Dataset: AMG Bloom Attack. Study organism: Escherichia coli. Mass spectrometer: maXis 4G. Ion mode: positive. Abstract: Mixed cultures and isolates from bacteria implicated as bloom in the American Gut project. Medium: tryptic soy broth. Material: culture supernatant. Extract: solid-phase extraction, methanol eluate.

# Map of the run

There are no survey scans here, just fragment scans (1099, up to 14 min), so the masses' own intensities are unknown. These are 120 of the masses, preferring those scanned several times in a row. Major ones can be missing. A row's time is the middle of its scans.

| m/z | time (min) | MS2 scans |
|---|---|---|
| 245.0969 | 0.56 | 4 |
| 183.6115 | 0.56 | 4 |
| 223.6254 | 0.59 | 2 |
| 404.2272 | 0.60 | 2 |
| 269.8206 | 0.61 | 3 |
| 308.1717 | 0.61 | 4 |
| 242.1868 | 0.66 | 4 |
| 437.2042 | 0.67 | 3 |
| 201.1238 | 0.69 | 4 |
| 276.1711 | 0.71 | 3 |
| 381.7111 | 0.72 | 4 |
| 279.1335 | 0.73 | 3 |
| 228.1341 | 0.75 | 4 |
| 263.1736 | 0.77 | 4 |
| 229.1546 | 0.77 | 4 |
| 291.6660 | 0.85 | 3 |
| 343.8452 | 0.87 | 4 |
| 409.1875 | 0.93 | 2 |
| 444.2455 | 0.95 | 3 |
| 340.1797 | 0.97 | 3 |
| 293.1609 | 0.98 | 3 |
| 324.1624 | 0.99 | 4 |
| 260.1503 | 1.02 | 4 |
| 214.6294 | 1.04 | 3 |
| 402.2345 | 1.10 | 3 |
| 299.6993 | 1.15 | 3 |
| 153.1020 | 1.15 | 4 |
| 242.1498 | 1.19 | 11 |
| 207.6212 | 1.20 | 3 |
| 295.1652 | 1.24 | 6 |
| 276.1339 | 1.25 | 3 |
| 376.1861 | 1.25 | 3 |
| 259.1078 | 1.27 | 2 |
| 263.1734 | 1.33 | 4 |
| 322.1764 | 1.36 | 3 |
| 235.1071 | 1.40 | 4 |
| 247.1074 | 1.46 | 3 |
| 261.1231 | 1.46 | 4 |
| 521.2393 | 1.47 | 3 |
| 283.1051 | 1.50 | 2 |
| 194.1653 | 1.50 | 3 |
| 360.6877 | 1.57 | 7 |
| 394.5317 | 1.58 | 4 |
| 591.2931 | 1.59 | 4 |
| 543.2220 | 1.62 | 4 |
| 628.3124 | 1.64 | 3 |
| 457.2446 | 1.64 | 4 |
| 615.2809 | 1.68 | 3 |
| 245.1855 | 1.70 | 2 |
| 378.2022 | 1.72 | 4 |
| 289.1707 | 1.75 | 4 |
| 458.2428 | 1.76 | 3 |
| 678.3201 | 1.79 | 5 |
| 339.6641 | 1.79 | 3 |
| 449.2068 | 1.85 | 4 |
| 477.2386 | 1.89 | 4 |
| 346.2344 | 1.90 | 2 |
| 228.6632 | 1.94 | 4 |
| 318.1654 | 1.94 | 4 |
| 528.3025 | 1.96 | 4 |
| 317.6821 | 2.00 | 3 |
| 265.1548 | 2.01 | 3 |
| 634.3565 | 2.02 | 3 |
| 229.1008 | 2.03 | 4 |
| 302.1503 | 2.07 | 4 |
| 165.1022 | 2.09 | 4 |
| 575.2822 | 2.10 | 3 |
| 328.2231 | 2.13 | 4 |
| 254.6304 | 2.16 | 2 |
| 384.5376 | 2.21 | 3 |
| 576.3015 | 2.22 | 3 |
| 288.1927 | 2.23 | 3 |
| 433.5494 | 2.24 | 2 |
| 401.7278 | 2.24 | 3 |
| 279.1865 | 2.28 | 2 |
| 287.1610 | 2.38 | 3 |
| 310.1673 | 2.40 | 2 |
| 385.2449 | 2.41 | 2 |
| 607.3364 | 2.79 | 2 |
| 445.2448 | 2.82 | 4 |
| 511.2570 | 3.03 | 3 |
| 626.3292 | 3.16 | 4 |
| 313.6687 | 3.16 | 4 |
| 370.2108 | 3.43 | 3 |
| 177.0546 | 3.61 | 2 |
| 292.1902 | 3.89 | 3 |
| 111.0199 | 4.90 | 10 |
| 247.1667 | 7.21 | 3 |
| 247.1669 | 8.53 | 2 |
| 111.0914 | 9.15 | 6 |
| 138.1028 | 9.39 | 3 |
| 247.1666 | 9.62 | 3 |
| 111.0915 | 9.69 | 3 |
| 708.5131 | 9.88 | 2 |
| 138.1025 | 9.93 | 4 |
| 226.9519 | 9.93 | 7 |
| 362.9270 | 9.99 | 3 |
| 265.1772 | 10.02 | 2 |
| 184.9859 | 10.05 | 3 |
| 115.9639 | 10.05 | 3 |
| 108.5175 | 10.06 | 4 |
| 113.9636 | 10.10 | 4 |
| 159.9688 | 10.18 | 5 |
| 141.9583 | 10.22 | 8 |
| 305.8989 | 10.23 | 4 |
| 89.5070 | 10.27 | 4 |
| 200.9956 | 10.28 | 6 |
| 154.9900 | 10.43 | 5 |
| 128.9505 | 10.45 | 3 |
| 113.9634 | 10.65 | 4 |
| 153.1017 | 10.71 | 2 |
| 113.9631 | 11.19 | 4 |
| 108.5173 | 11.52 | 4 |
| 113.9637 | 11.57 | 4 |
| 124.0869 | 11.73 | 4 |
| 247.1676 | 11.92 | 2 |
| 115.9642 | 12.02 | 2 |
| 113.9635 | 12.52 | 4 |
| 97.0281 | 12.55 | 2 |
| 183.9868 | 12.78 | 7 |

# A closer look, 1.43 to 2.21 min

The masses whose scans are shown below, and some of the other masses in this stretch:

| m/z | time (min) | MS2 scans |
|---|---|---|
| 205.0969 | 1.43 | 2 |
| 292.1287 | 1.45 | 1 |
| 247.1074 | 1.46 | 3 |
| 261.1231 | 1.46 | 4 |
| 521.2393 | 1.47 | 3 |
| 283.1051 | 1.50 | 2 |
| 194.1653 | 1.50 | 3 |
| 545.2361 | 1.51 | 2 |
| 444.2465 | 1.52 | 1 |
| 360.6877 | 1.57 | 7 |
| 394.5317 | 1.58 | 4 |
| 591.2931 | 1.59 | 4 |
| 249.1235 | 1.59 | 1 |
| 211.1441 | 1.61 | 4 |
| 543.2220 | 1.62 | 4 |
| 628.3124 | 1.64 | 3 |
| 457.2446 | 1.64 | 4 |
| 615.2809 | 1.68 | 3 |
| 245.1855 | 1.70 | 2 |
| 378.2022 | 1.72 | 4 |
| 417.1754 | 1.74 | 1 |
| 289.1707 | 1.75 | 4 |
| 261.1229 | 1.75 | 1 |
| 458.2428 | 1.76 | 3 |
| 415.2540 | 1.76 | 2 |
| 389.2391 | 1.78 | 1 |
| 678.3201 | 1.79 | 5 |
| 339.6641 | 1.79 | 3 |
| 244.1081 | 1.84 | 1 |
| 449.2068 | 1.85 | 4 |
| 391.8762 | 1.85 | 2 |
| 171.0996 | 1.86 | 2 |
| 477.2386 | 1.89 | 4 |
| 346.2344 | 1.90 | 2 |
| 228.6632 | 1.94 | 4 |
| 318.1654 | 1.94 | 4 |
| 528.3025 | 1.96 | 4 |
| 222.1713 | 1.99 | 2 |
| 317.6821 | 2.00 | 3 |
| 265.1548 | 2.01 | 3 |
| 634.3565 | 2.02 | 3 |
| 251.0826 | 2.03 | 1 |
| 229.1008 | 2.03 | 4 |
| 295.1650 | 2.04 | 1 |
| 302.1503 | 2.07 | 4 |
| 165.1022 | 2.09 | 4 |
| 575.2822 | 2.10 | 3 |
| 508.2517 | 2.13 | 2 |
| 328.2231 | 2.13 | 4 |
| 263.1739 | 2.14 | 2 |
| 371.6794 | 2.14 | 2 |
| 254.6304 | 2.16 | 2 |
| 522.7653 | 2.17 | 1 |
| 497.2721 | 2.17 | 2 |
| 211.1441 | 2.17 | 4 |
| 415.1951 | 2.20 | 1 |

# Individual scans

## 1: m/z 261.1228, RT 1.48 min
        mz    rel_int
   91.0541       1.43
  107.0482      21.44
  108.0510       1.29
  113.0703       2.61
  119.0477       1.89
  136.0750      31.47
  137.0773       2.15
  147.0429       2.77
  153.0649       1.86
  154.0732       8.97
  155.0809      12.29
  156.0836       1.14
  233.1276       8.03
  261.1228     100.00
Level 2: cyclo(tyrosyl-prolyl) | C14H16N2O3 | [M+H]+ | C1(O)=NC(Cc2ccc(O)cc2)C(=O)N2CCCC12.
Assigned peaks:
  261.1228: C14H17N2O3+ (precursor)
  233.1276: C13H17N2O2+ (CO lost)
  155.0809: C7H11N2O2+ from *C1N=C(O)C2CCCN2C1=O
  153.0649: C7H9N2O2+ from *C1N=C(O)C2CCCN2C1=O
  147.0429: C9H7O2+
  136.0750: C8H10NO+ tyrosine immonium
  119.0477: C8H7O+
  113.0703: C5H9N2O+
  107.0482: C7H7O+ hydroxybenzyl
  91.0541: C7H7+ benzyl/tropylium

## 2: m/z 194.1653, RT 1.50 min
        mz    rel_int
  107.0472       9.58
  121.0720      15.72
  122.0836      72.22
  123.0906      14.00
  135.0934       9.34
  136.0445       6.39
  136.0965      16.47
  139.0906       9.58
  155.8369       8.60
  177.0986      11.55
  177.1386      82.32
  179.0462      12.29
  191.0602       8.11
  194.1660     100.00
C11H20N3+; most likely C11H19N3 as [M+H]+. No structure assigned. A better scan would help confirm this. Confidence 0.92.
Assigned peaks:
  194.1660: C11H20N3+ (precursor)
  177.1386: C11H17N2+ (NH3 lost)
  123.0906: C7H11N2+ (C4H9N lost)

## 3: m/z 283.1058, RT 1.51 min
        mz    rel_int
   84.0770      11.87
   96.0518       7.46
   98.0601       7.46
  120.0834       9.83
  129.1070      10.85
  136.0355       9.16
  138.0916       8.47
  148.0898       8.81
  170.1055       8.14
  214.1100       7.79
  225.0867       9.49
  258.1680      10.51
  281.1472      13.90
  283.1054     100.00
Elutes with scan 1, and together they fit one molecule, C14H16N2O3, as [M+H]+ there and [M+Na]+ here. So this ion is probably C14H16N2NaO3+.

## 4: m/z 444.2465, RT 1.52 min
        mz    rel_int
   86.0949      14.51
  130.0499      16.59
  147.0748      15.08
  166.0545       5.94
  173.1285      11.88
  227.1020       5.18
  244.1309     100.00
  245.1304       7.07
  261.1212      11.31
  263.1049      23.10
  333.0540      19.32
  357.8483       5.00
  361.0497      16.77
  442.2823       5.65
C19H34N5O7+; most likely C19H33N5O7 as [M+H]+. No structure assigned. A better scan would help confirm this. Confidence 0.91.
Assigned peaks:
  261.1212: C9H17N4O5+
  227.1020: C10H15N2O4+
  173.1285: C8H17N2O2+
  130.0499: C5H8NO3+
  86.0949: C5H12N+

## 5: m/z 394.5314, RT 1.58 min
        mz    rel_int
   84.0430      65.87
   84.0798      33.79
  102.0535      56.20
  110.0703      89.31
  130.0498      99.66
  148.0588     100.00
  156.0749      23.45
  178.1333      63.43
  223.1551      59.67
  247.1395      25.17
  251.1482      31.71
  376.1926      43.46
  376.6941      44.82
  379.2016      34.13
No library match. Formula: undetermined. Small ions: 102.0535 C4H8NO2+, 84.0798 C5H10N+.

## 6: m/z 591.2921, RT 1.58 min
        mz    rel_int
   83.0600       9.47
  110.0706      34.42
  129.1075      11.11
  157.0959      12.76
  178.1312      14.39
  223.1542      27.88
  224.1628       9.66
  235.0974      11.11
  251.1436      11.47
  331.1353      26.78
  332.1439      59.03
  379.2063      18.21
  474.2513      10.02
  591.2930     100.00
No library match. Formula: undetermined.

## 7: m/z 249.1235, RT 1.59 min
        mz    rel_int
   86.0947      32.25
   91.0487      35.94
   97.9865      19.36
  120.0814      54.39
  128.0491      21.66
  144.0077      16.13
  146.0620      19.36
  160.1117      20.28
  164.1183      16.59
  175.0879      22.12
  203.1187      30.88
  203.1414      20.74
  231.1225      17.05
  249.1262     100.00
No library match. Ranked ion formulas (unconfirmed): C13H17N2O3+ 0.86. Top candidate: [M+H]+ of C13H16N2O3. Under C13H17N2O3+: assigned ions: 203.1187 C12H15N2O+, 175.0879 C10H11N2O+, 160.1117 C11H14N+, 128.0491 C9H6N+, 120.0814 C8H10N+, 97.9865 C3NO3+, 91.0487 C2H7N2O2+, 86.0947 C5H12N+. Mass differences fit CH2O2 to 203.1187, C5H7NO3 to 120.0814.

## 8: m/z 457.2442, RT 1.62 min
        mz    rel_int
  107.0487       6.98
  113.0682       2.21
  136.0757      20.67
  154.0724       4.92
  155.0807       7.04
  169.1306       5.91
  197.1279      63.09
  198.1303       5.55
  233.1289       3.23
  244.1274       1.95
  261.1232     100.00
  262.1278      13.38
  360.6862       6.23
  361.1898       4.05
[M+H]+ of C24H32N4O5; a weak lead is Mabetailiamide, CC(C)C1NC(=O)C2CCCN2C(=O)C(Cc2ccc(O)cc2)NC(=O)C2CCCN2C1=O or something close to it. Confidence 0.59.
Assigned peaks:
  261.1232: C14H17N2O3+
  197.1279: C10H17N2O2+
  155.0807: C7H11N2O2+
  136.0757: C8H10NO+
  107.0487: C7H7O+

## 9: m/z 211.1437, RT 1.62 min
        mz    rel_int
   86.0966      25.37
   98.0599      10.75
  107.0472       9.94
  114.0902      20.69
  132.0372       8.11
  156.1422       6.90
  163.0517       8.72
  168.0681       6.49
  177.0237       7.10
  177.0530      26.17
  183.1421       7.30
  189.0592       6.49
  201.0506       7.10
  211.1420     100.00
Ion formula C11H19N2O2+; adduct and structure open. A better scan would help confirm this.

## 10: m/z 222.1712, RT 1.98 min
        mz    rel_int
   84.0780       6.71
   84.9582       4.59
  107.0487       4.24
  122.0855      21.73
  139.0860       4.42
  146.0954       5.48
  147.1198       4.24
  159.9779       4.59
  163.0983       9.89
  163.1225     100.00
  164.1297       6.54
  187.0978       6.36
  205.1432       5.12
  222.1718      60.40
C11H20N5+; most likely C11H19N5 as [M+H]+. No structure assigned. A better scan would help confirm this. Confidence 0.89.
Assigned peaks:
  222.1718: C11H20N5+ (precursor)
  205.1432: C11H17N4+ (NH3 lost)
  163.1225: C10H15N2+ (CH5N3 lost)
  163.0983: C8H11N4+ (C3H9N lost)

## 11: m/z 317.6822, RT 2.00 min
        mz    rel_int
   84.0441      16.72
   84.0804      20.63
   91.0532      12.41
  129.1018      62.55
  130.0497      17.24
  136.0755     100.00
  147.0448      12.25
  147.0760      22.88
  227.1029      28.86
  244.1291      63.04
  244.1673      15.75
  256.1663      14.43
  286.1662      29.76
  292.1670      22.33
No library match. Formula: undetermined. Small ions: 84.0804 C5H10N+.

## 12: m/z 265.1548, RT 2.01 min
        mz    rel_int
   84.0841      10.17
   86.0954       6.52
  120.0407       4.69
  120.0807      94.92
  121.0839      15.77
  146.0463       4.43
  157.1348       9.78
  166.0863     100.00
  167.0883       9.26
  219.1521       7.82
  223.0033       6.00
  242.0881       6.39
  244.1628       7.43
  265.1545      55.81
C14H21N2O3+; most likely C14H20N2O3 as [M+H]+. No structure assigned. A better scan would help confirm this. Confidence 0.79.
Assigned peaks:
  265.1545: C14H21N2O3+ (precursor)
  166.0863: C9H12NO2+ (C5H9NO lost)
  157.1348: C8H17N2O+
  120.0807: C8H10N+
  86.0954: C5H12N+

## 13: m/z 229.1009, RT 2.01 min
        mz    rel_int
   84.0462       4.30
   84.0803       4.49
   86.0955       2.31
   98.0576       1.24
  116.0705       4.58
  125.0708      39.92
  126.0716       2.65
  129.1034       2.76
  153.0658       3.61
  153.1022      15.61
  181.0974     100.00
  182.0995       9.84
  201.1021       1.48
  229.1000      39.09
[M+H]+ of C10H16N2O2S; a weak lead is cyclo(methionylpropyl), CSCCC1NC(=O)C2CCCN2C1=O or something close to it. Confidence 0.59.
Assigned peaks:
  229.1000: C10H17N2O2S+ (precursor)
  181.0974: C9H13N2O2+ (CH4S lost)
  153.1022: C8H13N2O+ (C2H4OS lost)
  125.0708: C6H9N2O+
  116.0705: C5H10NO2+
  84.0803: C5H10N+

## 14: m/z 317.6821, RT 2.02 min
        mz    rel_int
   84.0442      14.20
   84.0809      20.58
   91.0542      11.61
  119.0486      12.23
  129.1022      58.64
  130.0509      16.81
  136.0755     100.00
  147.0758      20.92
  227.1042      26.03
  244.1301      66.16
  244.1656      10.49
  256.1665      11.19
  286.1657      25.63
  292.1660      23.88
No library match. Formula: undetermined. Small ions: 91.0542 C7H7+, 84.0809 C5H10N+.

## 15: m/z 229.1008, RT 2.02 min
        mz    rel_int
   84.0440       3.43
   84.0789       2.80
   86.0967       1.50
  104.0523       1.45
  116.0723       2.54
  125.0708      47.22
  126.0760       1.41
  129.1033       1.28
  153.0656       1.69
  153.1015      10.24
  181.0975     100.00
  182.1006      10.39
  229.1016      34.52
[M+H]+ of C10H16N2O2S; a weak lead is cyclo(methionylpropyl), CSCCC1NC(=O)C2CCCN2C1=O or something close to it. Confidence 0.60.
Assigned peaks:
  229.1016: C10H17N2O2S+ (precursor)
  181.0975: C9H13N2O2+ (CH4S lost)
  153.1015: C8H13N2O+ (C2H4OS lost)
  125.0708: C6H9N2O+

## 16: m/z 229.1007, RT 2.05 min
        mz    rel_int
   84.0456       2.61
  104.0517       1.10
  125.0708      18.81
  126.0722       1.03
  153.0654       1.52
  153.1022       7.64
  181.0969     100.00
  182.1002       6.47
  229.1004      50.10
[M+H]+ of C10H16N2O2S; a weak lead is cyclo(methionylpropyl), CSCCC1NC(=O)C2CCCN2C1=O or something close to it. Confidence 0.60.
Assigned peaks:
  229.1004: C10H17N2O2S+ (precursor)
  181.0969: C9H13N2O2+ (CH4S lost)
  153.1022: C8H13N2O+ (C2H4OS lost)
  125.0708: C6H9N2O+

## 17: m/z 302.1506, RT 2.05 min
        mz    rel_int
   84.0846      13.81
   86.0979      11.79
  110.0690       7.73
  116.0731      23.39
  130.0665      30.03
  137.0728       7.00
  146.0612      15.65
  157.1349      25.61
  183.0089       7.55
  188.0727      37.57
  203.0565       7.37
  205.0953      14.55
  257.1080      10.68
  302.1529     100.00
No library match. Formula: undetermined. Small ions: 86.0979 C5H12N+.

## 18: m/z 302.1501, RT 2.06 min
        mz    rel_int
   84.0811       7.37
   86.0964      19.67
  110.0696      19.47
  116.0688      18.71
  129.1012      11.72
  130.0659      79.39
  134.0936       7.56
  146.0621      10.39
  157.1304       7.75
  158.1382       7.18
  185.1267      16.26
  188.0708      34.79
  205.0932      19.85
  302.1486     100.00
C16H20N3O3+; most likely C16H19N3O3 as [M+H]+. No structure assigned. A better scan would help confirm this. Confidence 0.74.
Assigned peaks:
  302.1486: C16H20N3O3+ (precursor)
  188.0708: C11H10NO2+
  130.0659: C9H8N+
  129.1012: C6H13N2O+
  116.0688: C5H10NO2+
  110.0696: C5H8N3+
  86.0964: C5H12N+
  84.0811: C5H10N+
Ranked candidates for C16H19N3O3 [M+H]+:
  prolyltryptophan, O=C(O)C(Cc1c[nH]c2ccccc12)NC(=O)C1CCCN1: 0.17
  other: 0.83

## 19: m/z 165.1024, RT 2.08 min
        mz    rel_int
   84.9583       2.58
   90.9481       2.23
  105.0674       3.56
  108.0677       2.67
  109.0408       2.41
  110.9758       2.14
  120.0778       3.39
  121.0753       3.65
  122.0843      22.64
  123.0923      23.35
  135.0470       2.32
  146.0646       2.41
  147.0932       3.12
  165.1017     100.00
C9H13N2O+; most likely C9H12N2O as [M+H]+. No structure assigned. Confidence 0.91. Likely class: Diazines. A better scan would help confirm this.
Assigned peaks:
  165.1017: C9H13N2O+ (precursor)
  123.0923: C7H11N2+ (C2H2O lost)
  121.0753: C7H9N2+ (C2H4O lost)
  109.0408: C5H5N2O+ (C4H8 lost)

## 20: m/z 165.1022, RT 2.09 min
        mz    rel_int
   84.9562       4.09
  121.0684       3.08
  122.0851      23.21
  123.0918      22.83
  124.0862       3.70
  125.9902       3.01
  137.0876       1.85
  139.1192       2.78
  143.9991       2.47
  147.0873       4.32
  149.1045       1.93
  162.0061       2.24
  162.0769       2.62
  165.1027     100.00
C9H13N2O+; most likely C9H12N2O as [M+H]+. No structure assigned. Confidence 0.88. Likely class: Diazines. A better scan would help confirm this.
Assigned peaks:
  165.1027: C9H13N2O+ (precursor)
  123.0918: C7H11N2+ (C2H2O lost)

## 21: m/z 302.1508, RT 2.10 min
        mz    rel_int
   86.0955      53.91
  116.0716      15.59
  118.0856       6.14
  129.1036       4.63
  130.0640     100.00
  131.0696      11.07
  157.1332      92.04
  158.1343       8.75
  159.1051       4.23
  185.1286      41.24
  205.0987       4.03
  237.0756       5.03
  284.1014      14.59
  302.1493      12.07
Best ion formula, uncertain: C16H20N3O3+. A better scan would help confirm this. Confidence 0.74.
Assigned peaks:
  302.1493: C16H20N3O3+ (precursor)
  205.0987: C11H13N2O2+ (C5H7NO lost)
  130.0640: C9H8N+
  129.1036: C6H13N2O+
  118.0856: C5H12NO2+
  116.0716: C5H10NO2+
  86.0955: C5H12N+
Ranked candidates for C16H19N3O3 [M+H]+:
  prolyltryptophan, O=C(O)C(Cc1c[nH]c2ccccc12)NC(=O)C1CCCN1: 0.15
  other: 0.85

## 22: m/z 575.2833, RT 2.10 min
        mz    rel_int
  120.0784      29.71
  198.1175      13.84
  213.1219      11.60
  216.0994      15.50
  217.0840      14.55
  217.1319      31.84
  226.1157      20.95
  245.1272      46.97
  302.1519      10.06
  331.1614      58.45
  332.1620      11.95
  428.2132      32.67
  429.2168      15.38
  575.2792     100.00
[M+H]+ of C27H38N6O8; probably NC(=O)CCC(NC(=O)C1CCCN1C(=O)C1CCCN1C(=O)C(N)Cc1ccccc1)C(=O)NC(CO)C(=O)O or a near isomer. Confidence 0.72.
Assigned peaks:
  575.2792: C27H39N6O8+ (precursor)
  245.1272: C14H17N2O2+
  217.1319: C13H17N2O+
  213.1219: C10H17N2O3+

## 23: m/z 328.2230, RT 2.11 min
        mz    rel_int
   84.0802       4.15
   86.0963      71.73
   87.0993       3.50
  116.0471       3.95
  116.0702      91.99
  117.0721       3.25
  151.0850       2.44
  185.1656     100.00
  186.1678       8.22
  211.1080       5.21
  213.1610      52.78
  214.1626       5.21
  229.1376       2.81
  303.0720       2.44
C16H30N3O4+; most likely C16H29N3O4 as [M+H]+. No structure assigned. Confidence 0.98. Likely class: Carboxylic acids and derivatives.
Assigned peaks:
  213.1610: C11H21N2O2+
  211.1080: C10H15N2O3+
  185.1656: C10H21N2O+
  116.0702: C5H10NO2+
  86.0963: C5H12N+
  84.0802: C5H10N+
Ranked candidates for C16H29N3O4 [M+H]+:
  Val-Leu-Pro, CC(C)CC(NC(=O)C(N)C(C)C)C(=O)N1CCCC1C(=O)O: 0.29
  Val-Ile-Pro, CCC(C)C(NC(=O)C(N)C(C)C)C(=O)N1CCCC1C(=O)O: 0.14
  Ile-Val-Pro, CCC(C)C(N)C(=O)NC(C(=O)N1CCCC1C(=O)O)C(C)C: 0.06
  Leu-Val-Pro, CC(C)CC(N)C(=O)NC(C(=O)N1CCCC1C(=O)O)C(C)C: 0.05
  other: 0.46

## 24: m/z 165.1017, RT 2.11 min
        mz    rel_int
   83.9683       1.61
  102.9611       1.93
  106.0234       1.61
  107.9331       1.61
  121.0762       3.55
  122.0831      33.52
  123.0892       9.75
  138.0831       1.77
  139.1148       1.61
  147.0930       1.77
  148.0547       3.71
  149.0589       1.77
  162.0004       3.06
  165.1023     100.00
C9H13N2O+; most likely C9H12N2O as [M+H]+. No structure assigned. Confidence 0.88. Likely class: Diazines. A better scan would help confirm this.
Assigned peaks:
  165.1023: C9H13N2O+ (precursor)
  147.0930: C9H11N2+ (H2O lost)
  121.0762: C7H9N2+ (C2H4O lost)

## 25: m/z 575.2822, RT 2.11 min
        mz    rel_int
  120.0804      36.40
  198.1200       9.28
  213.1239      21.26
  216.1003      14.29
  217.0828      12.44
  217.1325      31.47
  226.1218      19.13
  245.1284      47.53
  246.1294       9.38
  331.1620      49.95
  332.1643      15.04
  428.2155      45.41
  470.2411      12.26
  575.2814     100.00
[M+H]+ of C27H38N6O8; probably NC(=O)CCC(NC(=O)C1CCCN1C(=O)C1CCCN1C(=O)C(N)Cc1ccccc1)C(=O)NC(CO)C(=O)O or a near isomer. Confidence 0.73.
Assigned peaks:
  575.2814: C27H39N6O8+ (precursor)
  470.2411: C24H32N5O5+
  245.1284: C14H17N2O2+
  226.1218: C15H16NO+
  217.1325: C13H17N2O+
  216.1003: C13H14NO2+
  213.1239: C10H17N2O3+
  120.0804: C8H10N+

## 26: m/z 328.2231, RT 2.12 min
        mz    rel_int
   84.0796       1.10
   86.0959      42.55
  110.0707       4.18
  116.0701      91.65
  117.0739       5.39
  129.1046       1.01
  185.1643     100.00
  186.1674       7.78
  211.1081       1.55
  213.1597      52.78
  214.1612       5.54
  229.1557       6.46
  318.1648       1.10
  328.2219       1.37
C16H30N3O4+; most likely C16H29N3O4 as [M+H]+. No structure assigned. Confidence 0.98.
Assigned peaks:
  328.2219: C16H30N3O4+ (precursor)
  229.1557: C11H21N2O3+ (C5H9NO lost)
  213.1597: C11H21N2O2+
  185.1643: C10H21N2O+
  116.0701: C5H10NO2+
  110.0707: C5H8N3+
  86.0959: C5H12N+
Ranked candidates for C16H29N3O4 [M+H]+:
  Ile-Val-Pro, CCC(C)C(N)C(=O)NC(C(=O)N1CCCC1C(=O)O)C(C)C: 0.10
  Val-Ile-Pro, CCC(C)C(NC(=O)C(N)C(C)C)C(=O)N1CCCC1C(=O)O: 0.08
  Leu-Val-Pro, CC(C)CC(N)C(=O)NC(C(=O)N1CCCC1C(=O)O)C(C)C: 0.06
  Val-Leu-Pro, CC(C)CC(NC(=O)C(N)C(C)C)C(=O)N1CCCC1C(=O)O: 0.04
  other: 0.72

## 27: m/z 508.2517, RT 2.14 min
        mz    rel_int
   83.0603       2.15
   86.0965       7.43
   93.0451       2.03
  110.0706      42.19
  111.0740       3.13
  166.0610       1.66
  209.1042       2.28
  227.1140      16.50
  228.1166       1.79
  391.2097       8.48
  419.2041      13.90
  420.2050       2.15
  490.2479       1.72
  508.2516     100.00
C22H34N7O7+; most likely C22H33N7O7 as [M+H]+. No structure assigned. Confidence 0.89.
Assigned peaks:
  508.2516: C22H34N7O7+ (precursor)
  419.2041: C19H27N6O5+ (C3H7NO2 lost)
  391.2097: C18H27N6O4+
  110.0706: C5H8N3+
  93.0451: C5H5N2+
  86.0965: C5H12N+
  83.0603: C4H7N2+
Ranked candidates for C22H33N7O7 [M+H]+:
  CC(C)CC(NC(=O)CNC(=O)C1CCC(=O)N1)C(=O)NC(Cc1cnc[nH]1)C(=O)NC(C)C(=O)O (in silico): 0.12
  CCC(C)C(NC(=O)CNC(=O)C1CCC(=O)N1)C(=O)NC(Cc1cnc[nH]1)C(=O)NC(C)C(=O)O (in silico): 0.07
  other: 0.81

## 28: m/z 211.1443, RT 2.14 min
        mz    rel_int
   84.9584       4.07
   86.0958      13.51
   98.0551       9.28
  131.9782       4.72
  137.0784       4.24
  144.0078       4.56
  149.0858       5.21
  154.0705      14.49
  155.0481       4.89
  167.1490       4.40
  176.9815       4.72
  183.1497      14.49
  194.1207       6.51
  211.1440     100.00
Ion formula C11H19N2O2+; adduct and structure open.

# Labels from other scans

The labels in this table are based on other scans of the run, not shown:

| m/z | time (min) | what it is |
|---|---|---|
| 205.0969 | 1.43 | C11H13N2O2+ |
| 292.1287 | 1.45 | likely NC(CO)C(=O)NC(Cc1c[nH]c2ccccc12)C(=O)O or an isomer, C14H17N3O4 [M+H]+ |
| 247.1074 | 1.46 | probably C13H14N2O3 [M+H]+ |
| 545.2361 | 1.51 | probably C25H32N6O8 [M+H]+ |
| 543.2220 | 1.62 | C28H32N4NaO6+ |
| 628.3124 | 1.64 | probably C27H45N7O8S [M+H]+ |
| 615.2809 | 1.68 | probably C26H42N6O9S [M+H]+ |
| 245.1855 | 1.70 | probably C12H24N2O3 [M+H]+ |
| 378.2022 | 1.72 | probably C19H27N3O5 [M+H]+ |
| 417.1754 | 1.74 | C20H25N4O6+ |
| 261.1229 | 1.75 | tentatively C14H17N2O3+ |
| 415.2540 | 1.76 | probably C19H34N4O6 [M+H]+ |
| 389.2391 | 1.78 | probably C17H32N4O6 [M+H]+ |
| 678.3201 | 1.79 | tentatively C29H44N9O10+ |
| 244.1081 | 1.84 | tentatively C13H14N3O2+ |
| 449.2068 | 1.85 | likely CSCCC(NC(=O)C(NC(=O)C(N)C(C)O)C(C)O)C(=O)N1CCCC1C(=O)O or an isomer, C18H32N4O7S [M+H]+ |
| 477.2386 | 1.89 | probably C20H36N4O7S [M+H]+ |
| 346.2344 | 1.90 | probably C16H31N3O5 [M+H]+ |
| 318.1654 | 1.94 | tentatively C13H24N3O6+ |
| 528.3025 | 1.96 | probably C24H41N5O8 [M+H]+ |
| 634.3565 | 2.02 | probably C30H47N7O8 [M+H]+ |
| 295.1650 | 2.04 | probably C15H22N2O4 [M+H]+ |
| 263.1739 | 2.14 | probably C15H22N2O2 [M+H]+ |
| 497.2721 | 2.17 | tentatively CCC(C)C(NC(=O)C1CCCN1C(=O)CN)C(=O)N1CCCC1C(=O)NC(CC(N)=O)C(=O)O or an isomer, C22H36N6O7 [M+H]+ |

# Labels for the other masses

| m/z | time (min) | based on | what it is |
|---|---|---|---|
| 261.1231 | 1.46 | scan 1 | putatively cyclo(tyrosyl-prolyl), C14H16N2O3 [M+H]+ |
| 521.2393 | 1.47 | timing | probably [2M+H]+ of the molecule that gives 261.1231 (putatively cyclo(tyrosyl-prolyl)) |
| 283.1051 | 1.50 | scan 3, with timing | probably [M+Na]+ of the molecule that gives 261.1231 (putatively cyclo(tyrosyl-prolyl)) |
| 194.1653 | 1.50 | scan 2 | probably C11H19N3 [M+H]+ |
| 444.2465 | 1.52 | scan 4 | probably C19H33N5O7 [M+H]+ |
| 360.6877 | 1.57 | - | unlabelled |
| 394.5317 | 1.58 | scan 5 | unlabelled |
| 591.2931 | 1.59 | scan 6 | unlabelled |
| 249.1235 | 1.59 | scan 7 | unlabelled |
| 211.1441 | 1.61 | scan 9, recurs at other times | probably C11H19N2O2+ (perhaps background, or a peak's tail) |
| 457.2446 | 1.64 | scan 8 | tentatively Mabetailiamide or an isomer, C24H32N4O5 [M+H]+ |
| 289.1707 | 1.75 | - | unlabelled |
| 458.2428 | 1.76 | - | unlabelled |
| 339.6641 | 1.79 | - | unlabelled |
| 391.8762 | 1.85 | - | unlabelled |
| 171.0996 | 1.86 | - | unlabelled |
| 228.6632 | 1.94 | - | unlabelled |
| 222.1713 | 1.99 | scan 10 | probably C11H19N5 [M+H]+ |
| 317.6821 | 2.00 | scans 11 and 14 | unlabelled |
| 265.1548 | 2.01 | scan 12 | probably C14H20N2O3 [M+H]+ |
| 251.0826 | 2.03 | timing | probably [M+Na]+ of the molecule that gives 229.1008 (tentatively cyclo(methionylpropyl) or an isomer) |
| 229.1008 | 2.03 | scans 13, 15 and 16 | tentatively cyclo(methionylpropyl) or an isomer, C10H16N2O2S [M+H]+ |
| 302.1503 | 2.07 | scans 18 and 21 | probably C16H19N3O3 [M+H]+ |
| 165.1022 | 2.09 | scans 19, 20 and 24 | probably C9H12N2O [M+H]+ |
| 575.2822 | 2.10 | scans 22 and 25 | likely NC(=O)CCC(NC(=O)C1CCCN1C(=O)C1CCCN1C(=O)C(N)Cc1ccccc1)C(=O)NC(CO)C(=O)O or an isomer, C27H38N6O8 [M+H]+ |
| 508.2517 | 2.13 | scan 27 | probably C22H33N7O7 [M+H]+ |
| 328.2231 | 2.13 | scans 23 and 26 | probably C16H29N3O4 [M+H]+ |
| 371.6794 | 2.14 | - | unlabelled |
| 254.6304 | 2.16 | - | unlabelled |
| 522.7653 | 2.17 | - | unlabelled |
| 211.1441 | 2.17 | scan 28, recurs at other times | probably C11H19N2O2+ (perhaps background, or a peak's tail) |
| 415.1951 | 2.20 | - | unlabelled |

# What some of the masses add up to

- At 1.46 min, 3 masses probably come from one molecule, putatively cyclo(tyrosyl-prolyl) (C14H16N2O3): 261.1231 [M+H]+, 283.1051 [M+Na]+ and 521.2393 [2M+H]+.
- At 2.03 min, 2 masses probably come from one molecule, tentatively cyclo(methionylpropyl) or an isomer (C10H16N2O2S): 229.1008 [M+H]+ and 251.0826 [M+Na]+.